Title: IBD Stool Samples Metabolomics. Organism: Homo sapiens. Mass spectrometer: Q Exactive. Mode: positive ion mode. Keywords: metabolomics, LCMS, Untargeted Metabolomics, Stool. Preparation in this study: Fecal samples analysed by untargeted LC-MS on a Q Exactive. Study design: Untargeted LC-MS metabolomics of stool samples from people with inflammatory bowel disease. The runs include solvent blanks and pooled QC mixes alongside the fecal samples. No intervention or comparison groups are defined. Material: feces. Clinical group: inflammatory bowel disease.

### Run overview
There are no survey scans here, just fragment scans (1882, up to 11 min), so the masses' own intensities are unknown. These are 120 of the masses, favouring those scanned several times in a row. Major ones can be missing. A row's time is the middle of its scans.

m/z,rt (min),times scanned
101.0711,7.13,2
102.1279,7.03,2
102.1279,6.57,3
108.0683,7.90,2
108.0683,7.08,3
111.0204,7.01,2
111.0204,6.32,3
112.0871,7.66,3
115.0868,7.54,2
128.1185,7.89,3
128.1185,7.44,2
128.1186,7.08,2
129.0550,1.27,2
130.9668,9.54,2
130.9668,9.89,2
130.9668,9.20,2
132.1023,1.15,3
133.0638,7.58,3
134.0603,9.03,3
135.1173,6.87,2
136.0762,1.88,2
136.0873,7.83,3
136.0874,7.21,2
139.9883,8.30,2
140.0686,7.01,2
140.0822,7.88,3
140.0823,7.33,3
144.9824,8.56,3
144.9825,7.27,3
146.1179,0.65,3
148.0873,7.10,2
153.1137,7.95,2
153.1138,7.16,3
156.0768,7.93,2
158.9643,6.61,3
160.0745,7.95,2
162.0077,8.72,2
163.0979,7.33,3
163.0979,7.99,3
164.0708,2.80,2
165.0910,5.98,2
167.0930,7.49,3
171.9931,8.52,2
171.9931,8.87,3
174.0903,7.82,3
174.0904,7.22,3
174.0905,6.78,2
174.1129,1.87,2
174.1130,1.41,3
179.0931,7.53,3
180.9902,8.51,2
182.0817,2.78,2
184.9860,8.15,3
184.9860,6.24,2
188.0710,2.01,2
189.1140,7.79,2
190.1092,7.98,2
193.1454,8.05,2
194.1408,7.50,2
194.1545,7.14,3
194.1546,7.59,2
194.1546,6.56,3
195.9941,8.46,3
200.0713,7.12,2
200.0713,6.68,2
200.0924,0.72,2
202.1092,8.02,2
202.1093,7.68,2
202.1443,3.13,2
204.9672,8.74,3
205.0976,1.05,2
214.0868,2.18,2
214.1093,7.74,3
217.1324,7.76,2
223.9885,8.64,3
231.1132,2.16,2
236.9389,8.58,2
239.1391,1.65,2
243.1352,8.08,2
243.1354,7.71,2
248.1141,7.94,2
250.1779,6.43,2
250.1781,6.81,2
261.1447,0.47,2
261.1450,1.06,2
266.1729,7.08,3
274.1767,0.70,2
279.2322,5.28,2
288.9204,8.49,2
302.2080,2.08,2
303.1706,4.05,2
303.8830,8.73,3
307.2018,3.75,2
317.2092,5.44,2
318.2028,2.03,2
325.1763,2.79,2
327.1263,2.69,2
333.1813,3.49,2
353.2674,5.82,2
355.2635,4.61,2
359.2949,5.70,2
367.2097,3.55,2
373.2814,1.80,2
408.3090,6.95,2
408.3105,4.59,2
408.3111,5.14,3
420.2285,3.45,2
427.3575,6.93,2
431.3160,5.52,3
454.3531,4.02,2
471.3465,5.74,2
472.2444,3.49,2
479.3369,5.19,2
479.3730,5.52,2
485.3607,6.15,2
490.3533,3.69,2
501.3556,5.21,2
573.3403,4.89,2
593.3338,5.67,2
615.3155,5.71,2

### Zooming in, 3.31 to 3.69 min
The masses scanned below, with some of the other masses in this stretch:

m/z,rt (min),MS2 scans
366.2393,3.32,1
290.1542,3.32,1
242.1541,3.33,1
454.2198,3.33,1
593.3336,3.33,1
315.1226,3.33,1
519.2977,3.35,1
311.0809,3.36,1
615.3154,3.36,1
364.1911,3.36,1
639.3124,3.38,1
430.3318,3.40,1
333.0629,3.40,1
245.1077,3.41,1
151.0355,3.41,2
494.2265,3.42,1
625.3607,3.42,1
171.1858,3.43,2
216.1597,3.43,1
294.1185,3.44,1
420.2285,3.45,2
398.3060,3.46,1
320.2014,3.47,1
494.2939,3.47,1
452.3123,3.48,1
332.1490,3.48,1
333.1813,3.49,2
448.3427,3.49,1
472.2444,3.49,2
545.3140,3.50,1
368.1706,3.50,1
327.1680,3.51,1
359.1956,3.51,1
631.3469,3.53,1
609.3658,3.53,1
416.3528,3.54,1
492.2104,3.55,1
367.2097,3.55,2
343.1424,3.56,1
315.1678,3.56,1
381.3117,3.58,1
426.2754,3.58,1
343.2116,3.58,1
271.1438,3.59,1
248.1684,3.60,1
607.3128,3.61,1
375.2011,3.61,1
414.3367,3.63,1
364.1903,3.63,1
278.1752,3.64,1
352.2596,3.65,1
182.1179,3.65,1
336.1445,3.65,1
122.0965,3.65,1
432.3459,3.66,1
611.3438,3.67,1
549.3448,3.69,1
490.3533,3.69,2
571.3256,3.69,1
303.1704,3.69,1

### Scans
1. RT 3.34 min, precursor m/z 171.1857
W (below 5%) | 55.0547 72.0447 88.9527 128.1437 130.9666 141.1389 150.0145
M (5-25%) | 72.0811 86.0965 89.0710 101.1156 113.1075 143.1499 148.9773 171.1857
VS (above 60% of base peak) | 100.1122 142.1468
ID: Likely formula C10H22N2 ([M+H]+, ion C10H23N2+). Estimated probability 0.89.
Peaks:
  72.0811: C4H10N+ (loss of C6H13N)
  86.0965: C5H12N+ (loss of C5H11N)
  100.1122: C6H14N+ (loss of C4H9N)
  113.1075: C6H13N2+ (loss of C4H10)
  171.1857: C10H23N2+ precursor
Ranked candidates for C10H22N2 [M+H]+:
  N,N,N',N'-tetraethylethene-1,2-diamine, CCN(C=CN(CC)CC)CC (17%)
  none of these (83%)

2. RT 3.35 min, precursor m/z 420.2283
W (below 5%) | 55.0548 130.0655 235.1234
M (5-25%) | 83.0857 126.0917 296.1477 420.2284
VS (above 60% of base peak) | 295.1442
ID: Likely formula C25H29N3O3 ([M+H]+, ion C25H30N3O3+). Estimated probability 0.70.
Peaks:
  55.0548: C4H7+
  83.0857: C6H11+
  126.0917: C7H12NO+
  295.1442: C18H19N2O2+
  420.2284: C25H30N3O3+ precursor

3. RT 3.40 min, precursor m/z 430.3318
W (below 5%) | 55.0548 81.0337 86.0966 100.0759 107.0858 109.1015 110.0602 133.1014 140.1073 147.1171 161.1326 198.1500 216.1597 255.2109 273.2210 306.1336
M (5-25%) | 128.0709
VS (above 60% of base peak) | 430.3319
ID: Composition C27H44NO3+; not identified further. Estimated probability 0.97.
Peaks:
  55.0548: C4H7+
  81.0337: C5H5O+
  86.0966: C5H12N+
  100.0759: C5H10NO+
  107.0858: C8H11+
  109.1015: C8H13+
  110.0602: C6H8NO+
  128.0709: C6H10NO2+
  133.1014: C10H13+
  140.1073: C8H14NO+
  147.1171: C11H15+
  161.1326: C12H17+
  198.1500: C11H20NO2+
  216.1597: C11H22NO3+
  255.2109: C19H27+
  273.2210: C19H29O+
  430.3319: C27H44NO3+ precursor

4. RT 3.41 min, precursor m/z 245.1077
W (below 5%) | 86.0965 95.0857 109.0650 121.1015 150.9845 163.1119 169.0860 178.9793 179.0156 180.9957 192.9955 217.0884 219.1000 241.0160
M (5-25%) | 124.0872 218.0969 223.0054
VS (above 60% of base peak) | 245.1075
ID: Tentative composition C17H13N2+. This scan alone may not settle the call.

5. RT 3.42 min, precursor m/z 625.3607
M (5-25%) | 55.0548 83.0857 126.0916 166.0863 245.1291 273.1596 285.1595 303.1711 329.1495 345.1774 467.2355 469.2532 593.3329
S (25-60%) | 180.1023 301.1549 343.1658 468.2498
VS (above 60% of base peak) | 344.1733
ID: Likely formula C34H48N4O7 ([M+H]+, ion C34H49N4O7+). Estimated probability 0.95.
Peaks:
  55.0548: C4H7+
  83.0857: C6H11+
  126.0916: C7H12NO+
  166.0863: C9H12NO2+
  180.1023: C10H14NO2+
  245.1291: C14H17N2O2+
  273.1596: C16H21N2O2+
  285.1595: C17H21N2O2+
  301.1549: C17H21N2O3+
  303.1711: C17H23N2O3+
  329.1495: C18H21N2O4+
  343.1658: C19H23N2O4+
  344.1733: C19H24N2O4+•
  468.2498: C26H34N3O5+
  593.3329: C33H45N4O6+ (loss of CH4O)

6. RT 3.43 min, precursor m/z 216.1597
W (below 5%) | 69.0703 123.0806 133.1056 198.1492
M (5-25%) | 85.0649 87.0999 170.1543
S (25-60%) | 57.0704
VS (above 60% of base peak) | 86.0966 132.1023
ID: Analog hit: Leu-C7:0 | CCCCCCC(=O)NC(CC(C)C)C(=O)O | [M+H]+ | delta -28.0313 | -C2H4. So [M+H]+ of C11H21NO3.
Peaks:
  57.0704: C4H9+
  69.0703: C5H9+
  85.0649: C5H9O+
  86.0966: C5H12N+
  132.1023: C6H14NO2+ (loss of C5H8O)
  170.1543: C10H20NO+ (loss of CH2O2)
  198.1492: C11H20NO2+ (loss of H2O)

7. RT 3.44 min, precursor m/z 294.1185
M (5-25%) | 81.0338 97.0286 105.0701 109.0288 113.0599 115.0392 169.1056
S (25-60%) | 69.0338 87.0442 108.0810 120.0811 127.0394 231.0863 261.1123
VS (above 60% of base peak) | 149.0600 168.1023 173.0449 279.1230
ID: Tentative composition C11H20NO8+. Estimated probability 0.72.
Peaks:
  69.0338: C4H5O+
  81.0338: C5H5O+
  87.0442: C4H7O2+
  97.0286: C5H5O2+
  105.0701: C8H9+
  108.0810: C7H10N+
  109.0288: C6H5O2+
  113.0599: C6H9O2+
  115.0392: C5H7O3+
  120.0811: C8H10N+
  127.0394: C6H7O3+
  149.0600: C9H9O2+
  168.1023: C9H14NO2+
  173.0449: C7H9O5+
  231.0863: C10H15O6+ (loss of CH5NO2)
Ranked candidates for C11H16O8 [M+NH4]+:
  Ranunculin, O=C1C=CC(COC2OC(CO)C(O)C(O)C2O)O1 (25%)
  none of these (75%)

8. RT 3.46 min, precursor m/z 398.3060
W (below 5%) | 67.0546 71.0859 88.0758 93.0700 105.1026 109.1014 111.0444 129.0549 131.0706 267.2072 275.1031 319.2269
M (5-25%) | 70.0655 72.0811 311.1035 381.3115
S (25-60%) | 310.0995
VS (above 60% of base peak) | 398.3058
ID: Fragments with one fitting formula: 131.0706 C6H11O3+, 129.0549 C6H9O3+, 111.0444 C6H7O2+, 109.1014 C8H13+, 105.1026 C4H13N2O+, 93.0700 C7H9+, 88.0758 C4H10NO+, 72.0811 C4H10N+, 71.0859 C5H11+, 70.0655 C4H8N+, 67.0546 C5H7+.

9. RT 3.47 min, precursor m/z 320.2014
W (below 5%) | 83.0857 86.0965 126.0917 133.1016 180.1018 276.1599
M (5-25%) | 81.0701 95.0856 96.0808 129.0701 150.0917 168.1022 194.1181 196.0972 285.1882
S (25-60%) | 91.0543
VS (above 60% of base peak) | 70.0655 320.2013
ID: Candidate ion formulas, none certain: C22H26NO+ 0.64. Top candidate: [M+H]+ of C22H25NO. If C22H26NO+: peaks explained: 150.0917 C9H12NO+, 133.1016 C10H13+, 129.0701 C10H9+, 126.0917 C7H12NO+, 96.0808 C6H10N+, 95.0856 C7H11+, 91.0543 C7H7+, 86.0965 C5H12N+, 83.0857 C6H11+, 81.0701 C6H9+, 70.0655 C4H8N+.

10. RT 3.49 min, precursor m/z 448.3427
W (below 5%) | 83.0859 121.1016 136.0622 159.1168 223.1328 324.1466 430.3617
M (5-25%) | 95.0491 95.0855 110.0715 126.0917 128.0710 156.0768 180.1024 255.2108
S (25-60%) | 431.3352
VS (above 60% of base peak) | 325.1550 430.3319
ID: Composition C27H46NO4+; not identified further. Estimated probability 0.96.
Peaks:
  95.0491: C6H7O+
  95.0855: C7H11+
  121.1016: C9H13+
  126.0917: C7H12NO+
  128.0710: C6H10NO2+
  159.1168: C12H15+
  180.1024: C10H14NO2+
  223.1328: C13H19O3+
  255.2108: C19H27+
  430.3319: C27H44NO3+ (loss of H2O)

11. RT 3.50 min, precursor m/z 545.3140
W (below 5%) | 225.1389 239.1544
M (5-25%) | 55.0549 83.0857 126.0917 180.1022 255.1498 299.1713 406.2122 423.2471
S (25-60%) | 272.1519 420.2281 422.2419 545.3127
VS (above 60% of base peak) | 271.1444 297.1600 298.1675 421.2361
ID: Fragments with one fitting formula: 126.0917 C7H12NO+, 83.0857 C6H11+, 55.0549 C4H7+.

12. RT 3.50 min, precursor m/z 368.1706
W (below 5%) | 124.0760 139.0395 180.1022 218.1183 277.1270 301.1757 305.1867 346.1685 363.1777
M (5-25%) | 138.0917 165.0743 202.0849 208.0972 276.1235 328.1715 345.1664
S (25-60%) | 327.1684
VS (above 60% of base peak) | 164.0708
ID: Tentative composition C18H26NO7+. Estimated probability 0.53.
Peaks:
  138.0917: C8H12NO+
  164.0708: C9H10NO2+
  180.1022: C10H14NO2+
  208.0972: C11H14NO3+
  218.1183: C13H16NO2+
  276.1235: C15H18NO4+ (loss of C3H8O3)
  327.1684: C16H25NO6+•

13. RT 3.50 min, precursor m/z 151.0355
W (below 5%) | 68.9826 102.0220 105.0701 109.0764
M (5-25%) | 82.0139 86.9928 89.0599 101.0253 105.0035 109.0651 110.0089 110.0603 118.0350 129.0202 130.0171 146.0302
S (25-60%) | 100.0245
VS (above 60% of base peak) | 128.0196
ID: Likely magnesium adduct ion: MgC5H7N2O2+. Estimated probability 0.79.

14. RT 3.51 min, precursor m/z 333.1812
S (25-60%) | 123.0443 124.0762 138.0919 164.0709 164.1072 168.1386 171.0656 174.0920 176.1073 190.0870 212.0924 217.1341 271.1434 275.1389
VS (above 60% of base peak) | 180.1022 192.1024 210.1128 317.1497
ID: Tentative composition C18H25N2O4+. Estimated probability 0.61.
Peaks:
  123.0443: C7H7O2+
  124.0762: C7H10NO+
  138.0919: C8H12NO+
  164.0709: C9H10NO2+
  164.1072: C10H14NO+
  168.1386: C10H18NO+
  171.0656: C8H11O4+
  174.0920: C11H12NO+
  176.1073: C11H14NO+
  180.1022: C10H14NO2+
  190.0870: C11H12NO2+
  192.1024: C11H14NO2+
  210.1128: C11H16NO3+
  212.0924: C10H14NO4+
  217.1341: C13H17N2O+
  275.1389: C15H19N2O3+ (loss of C3H6O)
  317.1497: C17H21N2O4+ (loss of CH4)

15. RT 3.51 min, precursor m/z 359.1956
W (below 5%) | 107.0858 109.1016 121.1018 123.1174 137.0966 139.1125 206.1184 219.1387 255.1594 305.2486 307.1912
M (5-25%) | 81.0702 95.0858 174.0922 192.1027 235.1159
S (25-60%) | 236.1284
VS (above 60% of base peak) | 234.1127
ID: Fragments with one fitting formula: 95.0858 C7H11+, 81.0702 C6H9+.

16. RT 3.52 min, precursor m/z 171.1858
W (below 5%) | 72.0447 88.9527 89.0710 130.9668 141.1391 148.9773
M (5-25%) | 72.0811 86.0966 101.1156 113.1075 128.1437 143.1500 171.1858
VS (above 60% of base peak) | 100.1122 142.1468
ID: Likely formula C10H22N2 ([M+H]+, ion C10H23N2+). Estimated probability 0.89.
Peaks:
  72.0811: C4H10N+ (loss of C6H13N)
  86.0966: C5H12N+ (loss of C5H11N)
  100.1122: C6H14N+ (loss of C4H9N)
  113.1075: C6H13N2+ (loss of C4H10)
  128.1437: C8H18N+ (loss of C2H5N)
  171.1858: C10H23N2+ precursor
Ranked candidates for C10H22N2 [M+H]+:
  N,N,N',N'-tetraethylethene-1,2-diamine, CCN(C=CN(CC)CC)CC (17%)
  none of these (83%)

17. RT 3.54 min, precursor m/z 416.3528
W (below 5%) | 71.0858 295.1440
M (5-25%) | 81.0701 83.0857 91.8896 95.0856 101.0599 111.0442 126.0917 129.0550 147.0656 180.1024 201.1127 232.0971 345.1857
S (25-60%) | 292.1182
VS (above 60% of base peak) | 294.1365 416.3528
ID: Tentative composition C27H46NO2+. Some main peaks are unassigned, so the spectrum may be mixed.

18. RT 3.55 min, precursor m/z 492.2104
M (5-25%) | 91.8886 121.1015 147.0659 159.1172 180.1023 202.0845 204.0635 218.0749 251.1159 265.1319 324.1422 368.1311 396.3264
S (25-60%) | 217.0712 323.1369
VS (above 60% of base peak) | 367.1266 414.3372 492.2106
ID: Tentative composition C25H31N3NaO6+. Estimated probability 0.54.
Peaks:
  121.1015: C9H13+
  147.0659: C6H11O4+
  159.1172: C12H15+
  180.1023: C10H14NO2+
  202.0845: C10H13NNaO2+
  204.0635: C9H11NNaO3+
  217.0712: C9H13O6+
  251.1159: C14H16N2NaO+
  265.1319: C15H18N2NaO+
  323.1369: C17H20N2NaO3+
  367.1266: C18H20N2NaO5+
  492.2106: C25H31N3NaO6+ precursor

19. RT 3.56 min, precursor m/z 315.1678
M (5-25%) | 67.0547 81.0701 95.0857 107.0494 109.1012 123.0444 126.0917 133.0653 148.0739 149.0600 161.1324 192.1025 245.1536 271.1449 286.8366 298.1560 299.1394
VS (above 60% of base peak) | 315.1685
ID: Composition C16H24N2NaO3+; not identified further. This ion alone may not settle the call. Estimated probability 0.96.
Peaks:
  67.0547: C5H7+
  81.0701: C6H9+
  95.0857: C7H11+
  107.0494: C7H7O+
  109.1012: C8H13+
  123.0444: C7H7O2+
  126.0917: C7H12NO+
  133.0653: C9H9O+
  148.0739: C7H11NNaO+
  149.0600: C9H9O2+
  161.1324: C12H17+
  192.1025: C11H14NO2+
  245.1536: C16H21O2+ (loss of H3N2NaO)
  315.1685: C16H24N2NaO3+ precursor

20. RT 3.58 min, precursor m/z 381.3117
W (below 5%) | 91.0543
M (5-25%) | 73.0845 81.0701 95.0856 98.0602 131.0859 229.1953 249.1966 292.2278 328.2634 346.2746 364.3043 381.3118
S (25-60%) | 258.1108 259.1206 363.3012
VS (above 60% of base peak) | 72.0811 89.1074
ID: Likely formula C22H40N2O3 ([M+H]+, ion C22H41N2O3+). Estimated probability 0.81.
Peaks:
  72.0811: C4H10N+
  81.0701: C6H9+
  89.1074: C4H13N2+
  91.0543: C7H7+
  95.0856: C7H11+
  98.0602: C5H8NO+
  131.0859: C10H11+
  249.1966: C15H25N2O+
  292.2278: C18H30NO2+ (loss of C4H11NO)
  328.2634: C22H34NO+ (loss of 2 H2O + NH3)
  346.2746: C22H36NO2+ (loss of H2O + NH3)
  363.3012: C22H39N2O2+ (loss of H2O)
  381.3118: C22H41N2O3+ precursor

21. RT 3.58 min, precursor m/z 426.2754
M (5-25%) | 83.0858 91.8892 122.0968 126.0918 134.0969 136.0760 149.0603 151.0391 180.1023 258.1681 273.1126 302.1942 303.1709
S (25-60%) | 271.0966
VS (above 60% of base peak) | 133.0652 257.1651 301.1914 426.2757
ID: Candidate ion formulas, none certain: C25H36N3O3+ 0.56. Top candidate: [M+H]+ of C25H35N3O3. If C25H36N3O3+: peaks explained: 303.1709 C17H23N2O3+, 301.1914 C18H25N2O2+, 257.1651 C16H21N2O+, 180.1023 C10H14NO2+, 151.0391 C8H7O3+, 149.0603 C9H9O2+, 136.0760 C8H10NO+, 134.0969 C9H12N+, 133.0652 C9H9O+, 126.0918 C7H12NO+, 122.0968 C8H12N+, 83.0858 C6H11+.

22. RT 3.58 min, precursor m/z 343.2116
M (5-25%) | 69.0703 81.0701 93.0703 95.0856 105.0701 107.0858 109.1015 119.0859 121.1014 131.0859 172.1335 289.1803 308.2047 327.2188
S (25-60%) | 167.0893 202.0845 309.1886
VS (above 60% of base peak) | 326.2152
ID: Tentative composition C18H31O6+. Estimated probability 0.53.
Peaks:
  69.0703: C5H9+
  81.0701: C6H9+
  93.0703: C7H9+
  95.0856: C7H11+
  105.0701: C8H9+
  107.0858: C8H11+
  109.1015: C8H13+
  119.0859: C9H11+
  121.1014: C9H13+
  131.0859: C10H11+
  289.1803: C18H25O3+ (loss of 3 H2O)

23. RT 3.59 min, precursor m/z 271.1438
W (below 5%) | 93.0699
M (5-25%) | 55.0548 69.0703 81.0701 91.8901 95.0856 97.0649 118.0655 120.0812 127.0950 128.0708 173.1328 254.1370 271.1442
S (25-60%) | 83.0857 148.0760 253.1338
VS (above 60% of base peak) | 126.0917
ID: Composition C16H19N2O2+; not identified further. Estimated probability 0.99.
Peaks:
  55.0548: C4H7+
  69.0703: C5H9+
  81.0701: C6H9+
  83.0857: C6H11+
  93.0699: C7H9+
  95.0856: C7H11+
  97.0649: C6H9O+
  118.0655: C8H8N+
  120.0812: C8H10N+
  126.0917: C7H12NO+
  128.0708: C6H10NO2+
  148.0760: C9H10NO+
  173.1328: C13H17+ (loss of C3H2N2O2)
  253.1338: C16H17N2O+ (loss of H2O)
  271.1442: C16H19N2O2+ precursor

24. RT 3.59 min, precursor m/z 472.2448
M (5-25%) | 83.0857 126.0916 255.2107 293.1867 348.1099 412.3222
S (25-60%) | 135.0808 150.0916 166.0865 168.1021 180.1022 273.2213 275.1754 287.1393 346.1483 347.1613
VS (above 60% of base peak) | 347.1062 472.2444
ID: Tentative composition C25H34N3O6+. Estimated probability 0.56.
Peaks:
  83.0857: C6H11+
  126.0916: C7H12NO+
  135.0808: C9H11O+
  150.0916: C9H12NO+
  166.0865: C9H12NO2+
  168.1021: C9H14NO2+
  180.1022: C10H14NO2+
  255.2107: C19H27+
  273.2213: C19H29O+
  275.1754: C16H23N2O2+
  287.1393: C16H19N2O3+
  293.1867: C16H25N2O3+
  347.1613: C18H23N2O5+
  472.2444: C25H34N3O6+ precursor

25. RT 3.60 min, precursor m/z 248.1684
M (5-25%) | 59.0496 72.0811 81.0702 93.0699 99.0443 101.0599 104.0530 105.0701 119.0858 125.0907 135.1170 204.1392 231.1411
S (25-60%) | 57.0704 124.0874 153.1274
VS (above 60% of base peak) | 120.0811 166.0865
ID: Tentative composition C12H26NO2S+. This scan alone may not settle the call. Estimated probability 0.88.
Peaks:
  57.0704: C4H9+
  59.0496: C3H7O+
  81.0702: C6H9+
  93.0699: C7H9+
  99.0443: C5H7O2+
  101.0599: C5H9O2+
  105.0701: C8H9+
  119.0858: C9H11+
  135.1170: C10H15+
  153.1274: C10H17O+
  231.1411: C12H23O2S+ (loss of NH3)

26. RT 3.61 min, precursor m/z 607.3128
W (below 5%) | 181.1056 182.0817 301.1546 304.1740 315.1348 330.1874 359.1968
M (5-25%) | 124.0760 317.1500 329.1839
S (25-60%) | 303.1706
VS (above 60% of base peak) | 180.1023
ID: Likely formula C33H42N4O7 ([M+H]+, ion C33H43N4O7+). Estimated probability 0.82. Likely class: Tetrapyrroles and derivatives. This scan alone may not settle the call.
Peaks:
  124.0760: C7H10NO+
  180.1023: C10H14NO2+
  303.1706: C17H23N2O3+
  317.1500: C17H21N2O4+
  329.1839: C16H27NO6+•

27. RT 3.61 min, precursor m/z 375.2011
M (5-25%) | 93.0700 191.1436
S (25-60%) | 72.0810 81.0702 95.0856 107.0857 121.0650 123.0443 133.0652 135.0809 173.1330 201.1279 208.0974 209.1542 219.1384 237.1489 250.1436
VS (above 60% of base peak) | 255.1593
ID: Fragments with one fitting formula: 173.1330 C13H17+, 135.0809 C9H11O+, 123.0443 C7H7O2+, 121.0650 C8H9O+, 107.0857 C8H11+, 95.0856 C7H11+, 93.0700 C7H9+, 81.0702 C6H9+, 72.0810 C4H10N+.

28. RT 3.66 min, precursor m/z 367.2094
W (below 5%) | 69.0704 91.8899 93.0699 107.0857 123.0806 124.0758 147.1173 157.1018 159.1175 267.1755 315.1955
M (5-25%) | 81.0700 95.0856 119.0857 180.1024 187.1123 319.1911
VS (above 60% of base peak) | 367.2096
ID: Likely formula C18H32O6 ([M+Na]+, ion C18H32NaO6+). This ion alone may not settle the call. Estimated probability 0.91.
Peaks:
  69.0704: C5H9+
  81.0700: C6H9+
  93.0699: C7H9+
  95.0856: C7H11+
  107.0857: C8H11+
  119.0857: C9H11+
  123.0806: C8H11O+
  147.1173: C11H15+
  157.1018: C12H13+
  159.1175: C12H15+
  187.1123: C13H15O+
  367.2096: C18H32NaO6+ precursor

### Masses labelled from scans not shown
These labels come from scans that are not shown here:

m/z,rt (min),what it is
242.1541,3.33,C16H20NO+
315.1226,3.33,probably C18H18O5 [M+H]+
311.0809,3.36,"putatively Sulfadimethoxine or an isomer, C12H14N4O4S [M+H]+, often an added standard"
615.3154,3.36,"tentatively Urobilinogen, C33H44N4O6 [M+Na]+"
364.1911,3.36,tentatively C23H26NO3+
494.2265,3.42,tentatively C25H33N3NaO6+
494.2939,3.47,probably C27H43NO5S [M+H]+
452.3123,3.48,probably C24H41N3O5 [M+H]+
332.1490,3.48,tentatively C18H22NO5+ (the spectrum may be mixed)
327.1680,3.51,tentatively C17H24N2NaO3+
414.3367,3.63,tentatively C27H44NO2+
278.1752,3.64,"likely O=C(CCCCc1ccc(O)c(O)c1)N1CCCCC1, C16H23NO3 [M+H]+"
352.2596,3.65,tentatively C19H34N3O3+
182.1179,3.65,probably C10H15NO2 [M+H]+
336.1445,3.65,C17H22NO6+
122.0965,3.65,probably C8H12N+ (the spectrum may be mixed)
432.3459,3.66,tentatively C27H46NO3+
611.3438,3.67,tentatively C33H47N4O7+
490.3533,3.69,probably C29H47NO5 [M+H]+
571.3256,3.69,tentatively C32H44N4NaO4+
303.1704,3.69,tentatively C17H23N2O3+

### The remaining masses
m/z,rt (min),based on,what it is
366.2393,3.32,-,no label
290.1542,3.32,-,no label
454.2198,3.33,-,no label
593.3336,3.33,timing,probably [M+H]+ of the molecule that gives 615.3154 (tentatively Urobilinogen)
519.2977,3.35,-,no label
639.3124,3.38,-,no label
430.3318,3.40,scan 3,C27H44NO3+
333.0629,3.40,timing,"probably [M+Na]+ of the molecule that gives 311.0809 (putatively Sulfadimethoxine or an isomer), often an added standard"
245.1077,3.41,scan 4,tentatively C17H13N2+
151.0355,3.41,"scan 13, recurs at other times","probably a magnesium adduct ion (perhaps background, or a peak's tail)"
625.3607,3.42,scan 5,probably C34H48N4O7 [M+H]+
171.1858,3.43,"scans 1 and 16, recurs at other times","probably C10H22N2 [M+H]+ (perhaps background, or a peak's tail)"
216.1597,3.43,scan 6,probably C11H21NO3 [M+H]+
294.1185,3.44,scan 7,tentatively C11H20NO8+
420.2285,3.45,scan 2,probably C25H29N3O3 [M+H]+
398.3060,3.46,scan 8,no label
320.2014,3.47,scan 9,no label
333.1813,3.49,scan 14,tentatively C18H25N2O4+
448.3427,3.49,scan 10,C27H46NO4+
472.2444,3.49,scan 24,tentatively C25H34N3O6+
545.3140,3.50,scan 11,no label
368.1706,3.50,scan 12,tentatively C18H26NO7+
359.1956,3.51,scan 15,no label
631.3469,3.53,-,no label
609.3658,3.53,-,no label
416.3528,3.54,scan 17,tentatively C27H46NO2+ (the spectrum may be mixed)
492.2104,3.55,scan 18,tentatively C25H31N3NaO6+
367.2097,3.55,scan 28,probably C18H32O6 [M+Na]+
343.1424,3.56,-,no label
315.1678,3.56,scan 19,probably C16H24N2NaO3+
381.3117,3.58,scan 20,probably C22H40N2O3 [M+H]+
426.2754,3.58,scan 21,no label
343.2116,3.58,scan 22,tentatively C18H31O6+
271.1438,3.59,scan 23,C16H19N2O2+
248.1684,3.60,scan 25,tentatively C12H26NO2S+
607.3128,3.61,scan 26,probably C33H42N4O7 [M+H]+
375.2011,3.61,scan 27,no label
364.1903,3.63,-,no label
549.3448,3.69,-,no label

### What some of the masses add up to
- At 3.36 min, 2 masses probably come from one molecule, putatively Sulfadimethoxine or an isomer (C12H14N4O4S), often an added standard: 311.0809 [M+H]+ and 333.0629 [M+Na]+.
- At 3.36 min, 2 masses probably come from one molecule, tentatively Urobilinogen (C33H44N4O6): 615.3154 [M+Na]+ and 593.3336 [M+H]+.